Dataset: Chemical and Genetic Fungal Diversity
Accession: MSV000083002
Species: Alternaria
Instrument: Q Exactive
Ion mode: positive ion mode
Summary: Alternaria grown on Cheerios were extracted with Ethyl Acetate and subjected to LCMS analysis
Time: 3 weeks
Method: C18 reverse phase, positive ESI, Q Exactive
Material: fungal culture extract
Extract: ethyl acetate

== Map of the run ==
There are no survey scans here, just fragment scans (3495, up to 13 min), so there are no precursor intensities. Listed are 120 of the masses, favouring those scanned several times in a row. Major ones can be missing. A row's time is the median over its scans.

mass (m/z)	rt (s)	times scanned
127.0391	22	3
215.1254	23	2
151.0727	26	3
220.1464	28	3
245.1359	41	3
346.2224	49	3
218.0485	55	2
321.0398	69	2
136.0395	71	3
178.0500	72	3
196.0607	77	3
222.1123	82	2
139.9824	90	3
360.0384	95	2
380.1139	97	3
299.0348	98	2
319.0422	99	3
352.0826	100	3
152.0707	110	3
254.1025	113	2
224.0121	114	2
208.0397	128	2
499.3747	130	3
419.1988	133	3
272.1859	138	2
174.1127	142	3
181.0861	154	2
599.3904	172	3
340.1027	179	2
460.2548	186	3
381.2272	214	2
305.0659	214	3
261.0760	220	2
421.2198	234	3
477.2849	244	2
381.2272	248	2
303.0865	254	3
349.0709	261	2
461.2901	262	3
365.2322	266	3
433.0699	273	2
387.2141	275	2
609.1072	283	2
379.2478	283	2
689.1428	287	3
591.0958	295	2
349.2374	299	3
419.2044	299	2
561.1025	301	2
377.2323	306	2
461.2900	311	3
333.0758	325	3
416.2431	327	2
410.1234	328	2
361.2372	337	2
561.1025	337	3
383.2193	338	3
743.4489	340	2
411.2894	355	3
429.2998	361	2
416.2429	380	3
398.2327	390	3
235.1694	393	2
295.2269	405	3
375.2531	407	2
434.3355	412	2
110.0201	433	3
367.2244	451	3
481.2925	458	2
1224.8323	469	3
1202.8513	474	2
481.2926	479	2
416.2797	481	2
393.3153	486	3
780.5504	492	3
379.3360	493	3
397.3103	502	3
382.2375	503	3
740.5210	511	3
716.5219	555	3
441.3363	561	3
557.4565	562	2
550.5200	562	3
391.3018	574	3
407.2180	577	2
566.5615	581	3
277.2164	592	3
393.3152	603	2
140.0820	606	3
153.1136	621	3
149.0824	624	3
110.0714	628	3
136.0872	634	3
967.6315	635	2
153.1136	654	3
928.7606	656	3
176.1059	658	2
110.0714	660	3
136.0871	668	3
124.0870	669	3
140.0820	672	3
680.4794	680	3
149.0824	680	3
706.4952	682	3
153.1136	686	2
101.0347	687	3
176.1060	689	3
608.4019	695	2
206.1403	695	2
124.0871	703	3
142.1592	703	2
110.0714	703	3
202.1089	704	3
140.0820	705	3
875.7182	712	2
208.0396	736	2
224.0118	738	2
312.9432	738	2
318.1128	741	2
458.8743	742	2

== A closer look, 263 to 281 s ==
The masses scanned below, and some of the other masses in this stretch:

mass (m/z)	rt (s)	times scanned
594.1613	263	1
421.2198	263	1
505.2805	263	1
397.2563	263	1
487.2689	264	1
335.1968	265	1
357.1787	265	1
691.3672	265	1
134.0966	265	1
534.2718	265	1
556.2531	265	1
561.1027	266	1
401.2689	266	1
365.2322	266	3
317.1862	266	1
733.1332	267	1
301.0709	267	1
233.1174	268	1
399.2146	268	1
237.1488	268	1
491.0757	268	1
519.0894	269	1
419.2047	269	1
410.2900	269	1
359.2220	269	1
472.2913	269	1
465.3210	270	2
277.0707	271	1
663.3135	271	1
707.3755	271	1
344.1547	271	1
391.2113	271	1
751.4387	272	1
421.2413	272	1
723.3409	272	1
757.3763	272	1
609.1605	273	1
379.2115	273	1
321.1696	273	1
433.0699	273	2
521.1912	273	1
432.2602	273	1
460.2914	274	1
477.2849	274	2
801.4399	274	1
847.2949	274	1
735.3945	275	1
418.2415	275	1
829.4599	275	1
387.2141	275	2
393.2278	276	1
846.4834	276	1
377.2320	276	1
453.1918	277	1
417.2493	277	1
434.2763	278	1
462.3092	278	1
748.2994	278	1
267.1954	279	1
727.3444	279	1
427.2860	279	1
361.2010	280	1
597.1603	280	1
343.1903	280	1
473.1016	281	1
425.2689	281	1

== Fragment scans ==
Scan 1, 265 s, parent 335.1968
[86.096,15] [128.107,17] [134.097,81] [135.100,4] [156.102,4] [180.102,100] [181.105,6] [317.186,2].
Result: Likely formula C18H26N2O4 ([M+H]+, ion C18H27N2O4+). (p = 1.00).
Peak assignments:
  86.096 C5H12N+
  128.107 C7H14NO+
  134.097 C9H12N+
  180.102 C10H14NO2+ loss of C8H13NO2
Chance of each structure for C18H26N2O4 [M+H]+:
  Simplicilliumtide H, CCC(C)C(NC(C)=O)C(=O)N(C)C(Cc1ccccc1)C(=O)O 0.24
  CC(=O)NC(CC(C)C)C(=O)N(C)C(Cc1ccccc1)C(=O)O (in silico) 0.06
  not listed 0.70

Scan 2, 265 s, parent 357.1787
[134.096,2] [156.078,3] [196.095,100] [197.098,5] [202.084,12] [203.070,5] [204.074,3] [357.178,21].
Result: Elutes with scan 1, and together they fit one molecule, C18H26N2O4, as [M+H]+ there and [M+Na]+ here. So this ion is probably C18H26N2NaO4+.
Peak assignments:
  196.095 C8H15NNaO3+ loss of C10H11NO
  202.084 C10H13NNaO2+ loss of C8H13NO2
  203.070 C12H11O3+ loss of C6H15N2NaO
  357.178 precursor
Chance of each structure for C18H26N2O4 [M+Na]+:
  Simplicilliumtide H, CCC(C)C(NC(C)=O)C(=O)N(C)C(Cc1ccccc1)C(=O)O 0.28
  CC(=O)NC(CC(C)C)C(=O)N(C)C(Cc1ccccc1)C(=O)O (in silico) 0.10
  CC(NC(=O)C(C)(C)C)C(=O)N(C)C(Cc1ccccc1)C(=O)O 0.06
  not listed 0.56

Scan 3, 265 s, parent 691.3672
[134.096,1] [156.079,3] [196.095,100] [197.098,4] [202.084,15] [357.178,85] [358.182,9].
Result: Appears at about the same time as scan 1, and together they fit one molecule, C18H26N2O4, as [M+H]+ there and [2M+Na]+ here. The ion is then C36H52N4NaO8+.
Peak assignments:
  196.095 C8H15NNaO3+
  202.084 C10H13NNaO2+
  357.178 C18H26N2NaO4+

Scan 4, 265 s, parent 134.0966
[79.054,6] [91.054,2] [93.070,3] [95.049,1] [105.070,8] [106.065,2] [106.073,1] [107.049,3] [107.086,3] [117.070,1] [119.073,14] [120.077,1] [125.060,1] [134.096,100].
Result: The ion is C9H12N+. Possibly formed in the source. (p = 1.00).
Peak assignments:
  79.054 C6H7+ loss of C3H5N
  91.054 C7H7+ loss of C2H5N
  93.070 C7H9+ loss of C2H3N
  105.070 C8H9+ loss of CH3N
  106.065 C7H8N+ loss of C2H4
  107.086 C8H11+ loss of HCN
  117.070 C9H9+ loss of NH3
  119.073 C8H9N+•
  134.096 precursor

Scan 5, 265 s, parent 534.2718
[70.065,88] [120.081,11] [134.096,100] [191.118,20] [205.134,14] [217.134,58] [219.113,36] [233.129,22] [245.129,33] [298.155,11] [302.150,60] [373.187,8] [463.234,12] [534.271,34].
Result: Likely formula C29H35N5O5 ([M+H]+, ion C29H36N5O5+). (p = 1.00).
Peak assignments:
  70.065 C4H8N+
  120.081 C8H10N+
  134.096 C9H12N+
  191.118 C11H15N2O+
  205.134 C12H17N2O+
  217.134 C13H17N2O+
  219.113 C12H15N2O2+
  233.129 C13H17N2O2+
  245.129 C14H17N2O2+
  298.155 C17H20N3O2+
  302.150 C16H20N3O3+
  373.187 C19H25N4O4+ loss of C10H11NO
  463.234 C26H31N4O4+ loss of C3H5NO
  534.271 precursor
Chance of each structure for C29H35N5O5 [M+H]+:
  CC1NC(=O)C(Cc2ccccc2)N(C)C(=O)CNC(=O)C(Cc2ccccc2)NC(=O)C2CCCN2C1=O (in silico) 0.20
  not listed 0.80

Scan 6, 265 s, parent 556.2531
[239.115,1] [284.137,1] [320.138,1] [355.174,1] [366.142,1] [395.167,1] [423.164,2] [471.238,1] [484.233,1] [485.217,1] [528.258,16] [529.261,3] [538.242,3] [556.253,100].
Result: Elutes with scan 5, and together they fit one molecule, C29H35N5O5, as [M+H]+ there and [M+Na]+ here. So this ion is probably C29H35N5NaO5+.
Peak assignments:
  355.174 C17H24N4NaO3+
  423.164 C20H24N4NaO5+ loss of C9H11N
  471.238 C26H32N4NaO3+ loss of C3H3NO2
  484.233 C26H31N5NaO3+ loss of C3H4O2
  528.258 C28H35N5NaO4+ loss of CO
  538.242 C29H33N5NaO4+ loss of H2O
  556.253 precursor

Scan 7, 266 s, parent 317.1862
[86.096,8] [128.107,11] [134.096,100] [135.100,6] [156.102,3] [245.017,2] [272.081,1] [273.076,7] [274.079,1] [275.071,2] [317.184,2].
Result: Comes out with scan 1, and the two masses fit one molecule, C18H26N2O4, as [M+H]+ there and [M+H-H2O]+ here. That would make the ion C18H25N2O3+.
Peak assignments:
  86.096 C5H12N+
  128.107 C7H14NO+ loss of C11H11NO2
  134.096 C9H12N+ loss of C9H13NO3
  317.184 precursor
Chance of each structure for C18H26N2O4 [M+H-H2O]+:
  Simplicilliumtide H, CCC(C)C(NC(C)=O)C(=O)N(C)C(Cc1ccccc1)C(=O)O 0.34
  CC(=O)NC(CC(C)C)C(=O)N(C)C(Cc1ccccc1)C(=O)O (in silico) 0.06
  not listed 0.60

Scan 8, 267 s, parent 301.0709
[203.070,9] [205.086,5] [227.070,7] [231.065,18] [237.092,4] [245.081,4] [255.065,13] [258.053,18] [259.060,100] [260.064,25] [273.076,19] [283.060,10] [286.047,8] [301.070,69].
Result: Formula only (level 4): ion C16H13O6+; adduct uncertain.
Peak assignments:
  203.070 C12H11O3+ loss of C4H2O3
  227.070 C14H11O3+ loss of C2H2O3
  231.065 C13H11O4+ loss of C3H2O2
  245.081 C14H13O4+ loss of C2O2
  255.065 C15H11O4+ loss of CH2O2
  258.053 C14H10O5+•
  259.060 C14H11O5+ loss of C2H2O
  273.076 C15H13O5+ loss of CO
  283.060 C16H11O5+ loss of H2O
  301.070 precursor

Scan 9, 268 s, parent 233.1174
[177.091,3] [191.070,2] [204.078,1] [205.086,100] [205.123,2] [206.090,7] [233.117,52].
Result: The ion is C14H17O3+. (p = 0.99).
Peak assignments:
  205.086 C12H13O3+ loss of C2H4
  233.117 precursor

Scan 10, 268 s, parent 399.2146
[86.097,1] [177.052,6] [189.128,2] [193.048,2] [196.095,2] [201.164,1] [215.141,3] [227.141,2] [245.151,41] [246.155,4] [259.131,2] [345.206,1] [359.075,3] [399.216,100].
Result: Likely formula C22H32O5 ([M+Na]+, ion C22H32NaO5+). (p = 0.90).
Peak assignments:
  177.052 C8H10NaO3+
  215.141 C13H20NaO+ loss of C9H12O4
  227.141 C14H20NaO+ loss of C8H12O4
  245.151 C14H22NaO2+ loss of C8H10O3
  259.131 C14H20NaO3+ loss of C8H12O2
  399.216 precursor

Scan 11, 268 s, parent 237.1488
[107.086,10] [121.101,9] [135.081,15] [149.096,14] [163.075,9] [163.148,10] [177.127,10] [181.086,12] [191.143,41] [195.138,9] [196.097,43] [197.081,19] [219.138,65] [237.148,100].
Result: Likely formula C14H20O3 ([M+H]+, ion C14H21O3+). (p = 0.80).
Peak assignments:
  107.086 C8H11+ loss of C6H10O3
  135.081 C9H11O+ loss of C5H10O2
  149.096 C10H13O+ loss of C4H8O2
  163.075 C10H11O2+ loss of C4H10O
  163.148 C12H19+ loss of C2H2O3
  177.127 C12H17O+ loss of C2H4O2
  181.086 C10H13O3+ loss of C4H8
  191.143 C13H19O+ loss of CH2O2
  195.138 C12H19O2+ loss of C2H2O
  219.138 C14H19O2+ loss of H2O
  237.148 precursor

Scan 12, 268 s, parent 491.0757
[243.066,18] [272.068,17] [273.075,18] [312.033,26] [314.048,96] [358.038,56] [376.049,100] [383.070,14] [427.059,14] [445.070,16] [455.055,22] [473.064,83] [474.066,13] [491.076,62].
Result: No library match. Ranked ion formulas (unconfirmed): C21H19N2O10S+ 0.40. Mass differences fit H2O to 473.064, 2 H2O to 455.055, CH2O2 to 445.070, CH2O2 + H2O to 427.059.

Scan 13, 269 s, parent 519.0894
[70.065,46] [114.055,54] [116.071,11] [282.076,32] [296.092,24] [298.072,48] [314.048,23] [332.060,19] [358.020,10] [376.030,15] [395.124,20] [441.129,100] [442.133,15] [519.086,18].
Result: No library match. Ranked ion formulas (unconfirmed): C23H23N2O8S2+ 0.34. Low-mass fragments fit 116.071 C5H10NO2+, 114.055 C5H8NO2+, 70.065 C4H8N+.

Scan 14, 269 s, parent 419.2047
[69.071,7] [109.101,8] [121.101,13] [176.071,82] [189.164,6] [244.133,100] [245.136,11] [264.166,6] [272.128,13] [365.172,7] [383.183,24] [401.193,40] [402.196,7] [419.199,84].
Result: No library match. No confident formula. Mass differences fit 2 H2O to 383.183. Low-mass fragments fit 109.101 C8H13+.

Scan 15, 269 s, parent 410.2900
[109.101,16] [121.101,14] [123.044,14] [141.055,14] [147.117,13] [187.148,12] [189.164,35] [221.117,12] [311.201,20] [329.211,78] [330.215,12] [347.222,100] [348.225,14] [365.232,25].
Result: Likely formula C23H36O5 ([M+NH4]+, ion C23H40NO5+). (p = 0.96).
Peak assignments:
  109.101 C8H13+
  123.044 C7H7O2+
  141.055 C7H9O3+
  147.117 C11H15+
  187.148 C14H19+
  189.164 C14H21+
  221.117 C13H17O3+ loss of C10H23NO2
  311.201 C21H27O2+
  329.211 C21H29O3+
  347.222 C21H31O4+
  365.232 C21H33O5+ loss of C2H7N

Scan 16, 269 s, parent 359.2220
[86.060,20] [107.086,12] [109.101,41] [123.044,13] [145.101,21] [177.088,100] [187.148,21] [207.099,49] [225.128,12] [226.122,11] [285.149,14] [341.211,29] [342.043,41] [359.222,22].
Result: Likely formula C22H30O4 ([M+H]+, ion C22H31O4+). Much of the strong signal is not assigned to this ion.

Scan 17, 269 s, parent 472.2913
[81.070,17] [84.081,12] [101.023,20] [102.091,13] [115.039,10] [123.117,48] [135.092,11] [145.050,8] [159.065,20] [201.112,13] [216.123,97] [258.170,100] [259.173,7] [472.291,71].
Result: Best ion formula, uncertain: C24H42NO8+. This scan alone may not settle the call. (p = 0.70).
Peak assignments:
  81.070 C6H9+
  84.081 C5H10N+
  101.023 C4H5O3+
  102.091 C5H12NO+
  115.039 C5H7O3+
  123.117 C9H15+
  145.050 C6H9O4+
  159.065 C7H11O4+
  201.112 C10H17O4+
  216.123 C10H18NO4+
  258.170 C13H24NO4+
  472.291 precursor

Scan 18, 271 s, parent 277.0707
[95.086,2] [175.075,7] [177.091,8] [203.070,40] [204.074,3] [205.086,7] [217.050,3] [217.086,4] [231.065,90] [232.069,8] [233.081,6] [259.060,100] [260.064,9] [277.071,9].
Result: Likely formula C14H12O6 ([M+H]+, ion C14H13O6+). (p = 0.90).
Peak assignments:
  175.075 C11H11O2+ loss of C3H2O4
  177.091 C11H13O2+ loss of C3O4
  203.070 C12H11O3+ loss of C2H2O3
  205.086 C12H13O3+ loss of C2O3
  231.065 C13H11O4+ loss of CH2O2
  233.081 C13H13O4+ loss of CO2
  259.060 C14H11O5+ loss of H2O
  277.071 precursor

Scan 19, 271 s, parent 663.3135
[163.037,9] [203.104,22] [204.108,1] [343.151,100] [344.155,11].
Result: The ion is C36H48NaO10+. (p = 0.92).
Peak assignments:
  163.037 C7H8NaO3+
  203.104 C11H16NaO2+
  343.151 C18H24NaO5+

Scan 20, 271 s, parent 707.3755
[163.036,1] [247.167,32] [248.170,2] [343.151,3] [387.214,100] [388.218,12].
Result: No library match. Ranked ion formulas (unconfirmed): C39H56NaO10+ 0.17.

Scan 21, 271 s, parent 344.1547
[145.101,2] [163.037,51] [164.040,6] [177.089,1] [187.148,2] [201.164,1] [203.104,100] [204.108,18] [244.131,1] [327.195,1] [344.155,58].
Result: Likely formula C18H24O5 ([M+Na]+, ion C18H24NaO5+). The selected precursor is its M+1 isotope peak. (p = 0.72)

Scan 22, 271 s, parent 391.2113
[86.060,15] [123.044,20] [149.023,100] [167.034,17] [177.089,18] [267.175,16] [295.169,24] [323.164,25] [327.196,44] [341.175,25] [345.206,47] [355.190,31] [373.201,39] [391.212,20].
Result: The ion is C22H31O6+. (p = 0.99).
Peak assignments:
  123.044 C7H7O2+
  149.023 C8H5O3+
  167.034 C8H7O4+
  267.175 C19H23O+ loss of C3H8O5
  295.169 C20H23O2+
  323.164 C21H23O3+
  327.196 C21H27O3+ loss of CH2O2 + H2O
  341.175 C21H25O4+
  345.206 C21H29O4+ loss of CH2O2
  355.190 C22H27O4+ loss of 2 H2O
  373.201 C22H29O5+ loss of H2O
  391.212 precursor

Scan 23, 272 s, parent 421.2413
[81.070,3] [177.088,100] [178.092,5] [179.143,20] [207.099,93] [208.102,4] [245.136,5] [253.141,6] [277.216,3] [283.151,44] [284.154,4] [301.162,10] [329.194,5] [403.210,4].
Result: [M+H]+ of C16H32N6O7, probably COCOCN(COC)c1nc(N(COC)COC)nc(N(COC)COC)n1. (p = 0.74).
Peak assignments:
  177.088 C7H9N6+
  179.143 C12H19O+
  207.099 C8H11N6O+
  245.136 C8H17N6O3+ loss of C8H16O4
  301.162 C11H21N6O4+ loss of C5H12O3
  329.194 C13H25N6O4+ loss of C3H8O3
Chance of each structure for C16H32N6O7 [M+H]+:
  COCOCN(COC)c1nc(N(COC)COC)nc(N(COC)COC)n1 0.74
  not listed 0.26

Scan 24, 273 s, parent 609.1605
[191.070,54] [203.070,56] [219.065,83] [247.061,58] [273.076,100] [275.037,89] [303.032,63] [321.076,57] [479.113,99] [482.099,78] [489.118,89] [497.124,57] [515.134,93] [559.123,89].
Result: Best ion formula, uncertain: C31H29O13+. (p = 0.90).
Peak assignments:
  191.070 C11H11O3+
  203.070 C12H11O3+
  219.065 C12H11O4+
  273.076 C15H13O5+
  321.076 C19H13O5+
  479.113 C29H19O7+
  482.099 C28H18O8+•
  489.118 C27H21O9+ loss of C4H8O4
  497.124 C29H21O8+
  515.134 C29H23O9+ loss of C2H6O4
  559.123 C30H23O11+

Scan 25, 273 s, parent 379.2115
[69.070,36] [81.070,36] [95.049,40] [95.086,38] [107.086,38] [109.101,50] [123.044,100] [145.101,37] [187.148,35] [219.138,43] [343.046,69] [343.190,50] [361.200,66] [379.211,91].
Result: Likely formula C21H30O6 ([M+H]+, ion C21H31O6+). (p = 0.80).
Peak assignments:
  69.070 C5H9+
  81.070 C6H9+
  95.049 C6H7O+
  95.086 C7H11+
  107.086 C8H11+
  109.101 C8H13+
  123.044 C7H7O2+
  145.101 C11H13+
  187.148 C14H19+ loss of C7H12O6
  219.138 C14H19O2+ loss of C7H12O4
  343.190 C21H27O4+ loss of 2 H2O
  379.211 precursor

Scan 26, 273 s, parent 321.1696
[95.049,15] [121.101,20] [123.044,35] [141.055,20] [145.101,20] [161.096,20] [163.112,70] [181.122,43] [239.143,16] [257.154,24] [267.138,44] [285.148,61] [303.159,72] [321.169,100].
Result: The ion is C18H25O5+. (p = 1.00).
Peak assignments:
  95.049 C6H7O+
  123.044 C7H7O2+ loss of C11H18O3
  141.055 C7H9O3+ loss of C11H16O2
  145.101 C11H13+ loss of C7H12O5
  161.096 C11H13O+ loss of C7H12O4
  163.112 C11H15O+ loss of C7H10O4
  181.122 C11H17O2+ loss of C7H8O3
  239.143 C17H19O+
  257.154 C17H21O2+ loss of CH2O2 + H2O
  267.138 C18H19O2+ loss of 3 H2O
  285.148 C18H21O3+ loss of 2 H2O
  303.159 C18H23O4+ loss of H2O
  321.169 precursor

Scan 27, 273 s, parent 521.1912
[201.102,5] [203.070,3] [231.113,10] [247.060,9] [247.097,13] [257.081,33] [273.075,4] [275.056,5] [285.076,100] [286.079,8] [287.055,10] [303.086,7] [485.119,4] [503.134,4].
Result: Best ion formula, uncertain: C28H29N2O8+. (p = 0.83).
Peak assignments:
  201.102 C12H13N2O+
  231.113 C13H15N2O2+
  247.060 C13H11O5+
  247.097 C14H15O4+
  257.081 C15H13O4+
  273.075 C15H13O5+
  275.056 C14H11O6+
  285.076 C16H13O5+
  287.055 C15H11O6+
  303.086 C16H15O6+

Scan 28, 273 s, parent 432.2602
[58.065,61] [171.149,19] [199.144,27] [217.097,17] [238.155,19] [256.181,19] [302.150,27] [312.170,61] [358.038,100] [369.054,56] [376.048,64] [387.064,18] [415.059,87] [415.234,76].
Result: The ion is C22H34N5O4+. Much of the strong signal is not assigned to this ion.

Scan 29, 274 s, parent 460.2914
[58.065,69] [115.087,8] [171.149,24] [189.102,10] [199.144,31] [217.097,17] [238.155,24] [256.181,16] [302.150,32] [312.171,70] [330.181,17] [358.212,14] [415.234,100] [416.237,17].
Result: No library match. No confident formula. Mass differences fit C2H7N to 415.234. Low-mass fragments fit 171.149 C9H19N2O+, 115.087 C5H11N2O+, 58.065 C3H8N+.

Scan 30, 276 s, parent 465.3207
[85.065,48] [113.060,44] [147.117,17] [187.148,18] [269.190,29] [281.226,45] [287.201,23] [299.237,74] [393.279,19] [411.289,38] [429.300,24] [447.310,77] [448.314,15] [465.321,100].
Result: The ion is C27H45O6+. (p = 1.00).
Peak assignments:
  85.065 C5H9O+
  113.060 C6H9O2+
  147.117 C11H15+
  187.148 C14H19+
  287.201 C19H27O2+ loss of C8H18O4
  299.237 C21H31O+ loss of C6H14O5
  393.279 C27H37O2+
  411.289 C27H39O3+ loss of 3 H2O
  429.300 C27H41O4+ loss of 2 H2O
  447.310 C27H43O5+ loss of H2O
  465.321 precursor

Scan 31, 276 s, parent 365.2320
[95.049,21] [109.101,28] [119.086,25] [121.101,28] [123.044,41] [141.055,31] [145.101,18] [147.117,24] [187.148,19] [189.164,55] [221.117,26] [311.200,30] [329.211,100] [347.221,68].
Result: The ion is C21H33O5+. (p = 1.00).
Peak assignments:
  95.049 C6H7O+
  109.101 C8H13+
  119.086 C9H11+
  123.044 C7H7O2+
  141.055 C7H9O3+
  145.101 C11H13+
  147.117 C11H15+
  187.148 C14H19+ loss of C7H14O5
  189.164 C14H21+ loss of C7H12O5
  221.117 C13H17O3+ loss of C8H16O2
  311.200 C21H27O2+ loss of 3 H2O
  329.211 C21H29O3+ loss of 2 H2O
  347.221 C21H31O4+ loss of H2O

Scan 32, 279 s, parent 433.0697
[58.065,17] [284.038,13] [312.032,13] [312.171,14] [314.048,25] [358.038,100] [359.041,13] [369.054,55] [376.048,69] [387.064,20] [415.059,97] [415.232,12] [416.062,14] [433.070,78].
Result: Likely formula C19H16N2O8S ([M+H]+, ion C19H17N2O8S+). This scan alone may not settle the call. (p = 0.72).
Peak assignments:
  58.065 C3H8N+
  284.038 C15H10NO3S+ loss of C4H7NO5
  312.032 C16H10NO4S+ loss of C3H7NO4
  314.048 C16H12NO4S+ loss of C3H5NO4
  358.038 C17H12NO6S+ loss of C2H5NO2
  369.054 C18H13N2O5S+ loss of CH2O2 + H2O
  376.048 C17H14NO7S+ loss of C2H3NO
  387.064 C18H15N2O6S+ loss of CH2O2
  415.059 C19H15N2O7S+ loss of H2O
  433.070 precursor

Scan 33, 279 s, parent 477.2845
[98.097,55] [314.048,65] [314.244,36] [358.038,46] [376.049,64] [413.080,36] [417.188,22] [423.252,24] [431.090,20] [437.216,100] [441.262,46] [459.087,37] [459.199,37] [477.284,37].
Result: Likely formula C27H40O7 ([M+H]+, ion C27H41O7+). Much of the strong signal is not assigned to this ion.

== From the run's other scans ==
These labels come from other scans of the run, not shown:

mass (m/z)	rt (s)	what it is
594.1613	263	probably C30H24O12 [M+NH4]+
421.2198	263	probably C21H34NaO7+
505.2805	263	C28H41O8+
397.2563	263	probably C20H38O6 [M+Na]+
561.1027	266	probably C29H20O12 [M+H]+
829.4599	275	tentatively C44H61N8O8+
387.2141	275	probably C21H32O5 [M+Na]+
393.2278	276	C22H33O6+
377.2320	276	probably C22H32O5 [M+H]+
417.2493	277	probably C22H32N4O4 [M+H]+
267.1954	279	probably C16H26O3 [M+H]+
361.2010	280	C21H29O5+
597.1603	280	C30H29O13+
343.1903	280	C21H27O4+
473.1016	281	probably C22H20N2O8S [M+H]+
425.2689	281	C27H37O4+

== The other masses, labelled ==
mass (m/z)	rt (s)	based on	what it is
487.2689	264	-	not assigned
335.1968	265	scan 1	probably C18H26N2O4 [M+H]+
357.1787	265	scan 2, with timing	probably [M+Na]+ of the molecule that gives 335.1968 (C18H26N2O4)
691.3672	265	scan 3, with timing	probably [2M+Na]+ of the molecule that gives 335.1968 (C18H26N2O4)
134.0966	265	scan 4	C9H12N+
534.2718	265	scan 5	probably C29H35N5O5 [M+H]+
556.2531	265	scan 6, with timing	probably [M+Na]+ of the molecule that gives 534.2718 (C29H35N5O5)
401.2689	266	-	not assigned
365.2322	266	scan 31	C21H33O5+
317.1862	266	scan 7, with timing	probably [M+H-H2O]+ of the molecule that gives 335.1968 (C18H26N2O4)
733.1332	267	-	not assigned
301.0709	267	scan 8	C16H13O6+
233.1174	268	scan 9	C14H17O3+
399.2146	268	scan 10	probably C22H32O5 [M+Na]+
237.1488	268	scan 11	probably C14H20O3 [M+H]+
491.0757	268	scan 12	not assigned
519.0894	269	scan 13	not assigned
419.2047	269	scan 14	not assigned
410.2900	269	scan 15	probably C23H36O5 [M+NH4]+
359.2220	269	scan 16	probably C22H30O4 [M+H]+ (the spectrum may be mixed)
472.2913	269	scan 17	tentatively C24H42NO8+
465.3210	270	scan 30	C27H45O6+
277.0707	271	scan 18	probably C14H12O6 [M+H]+
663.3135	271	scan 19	C36H48NaO10+
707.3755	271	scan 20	not assigned
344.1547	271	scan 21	perhaps an isotope peak of C18H24NaO5+
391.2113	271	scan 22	C22H31O6+
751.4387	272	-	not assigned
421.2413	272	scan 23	likely COCOCN(COC)c1nc(N(COC)COC)nc(N(COC)COC)n1, C16H32N6O7 [M+H]+, usually a lab contaminant
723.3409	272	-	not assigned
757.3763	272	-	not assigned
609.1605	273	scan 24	tentatively C31H29O13+
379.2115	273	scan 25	probably C21H30O6 [M+H]+
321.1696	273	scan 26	C18H25O5+
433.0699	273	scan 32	probably C19H16N2O8S [M+H]+
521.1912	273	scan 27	tentatively C28H29N2O8+
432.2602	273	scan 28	probably C22H34N5O4+ (the spectrum may be mixed)
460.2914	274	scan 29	not assigned
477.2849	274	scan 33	probably C27H40O7 [M+H]+ (the spectrum may be mixed)
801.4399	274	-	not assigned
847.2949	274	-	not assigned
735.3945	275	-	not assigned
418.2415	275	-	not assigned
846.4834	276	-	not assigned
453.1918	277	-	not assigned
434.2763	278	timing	probably [M+NH4]+ of the molecule that gives 417.2493 (C22H32N4O4)
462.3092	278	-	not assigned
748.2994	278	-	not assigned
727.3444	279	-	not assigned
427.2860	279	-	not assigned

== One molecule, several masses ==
- At 265 s, 4 masses probably come from one molecule, C18H26N2O4: 335.1968 [M+H]+, 357.1787 [M+Na]+, 317.1862 [M+H-H2O]+ and 691.3672 [2M+Na]+.
- At 265 s, 2 masses probably come from one molecule, C29H35N5O5: 534.2718 [M+H]+ and 556.2531 [M+Na]+.
- At 277 s, 2 masses probably come from one molecule, C22H32N4O4: 417.2493 [M+H]+ and 434.2763 [M+NH4]+.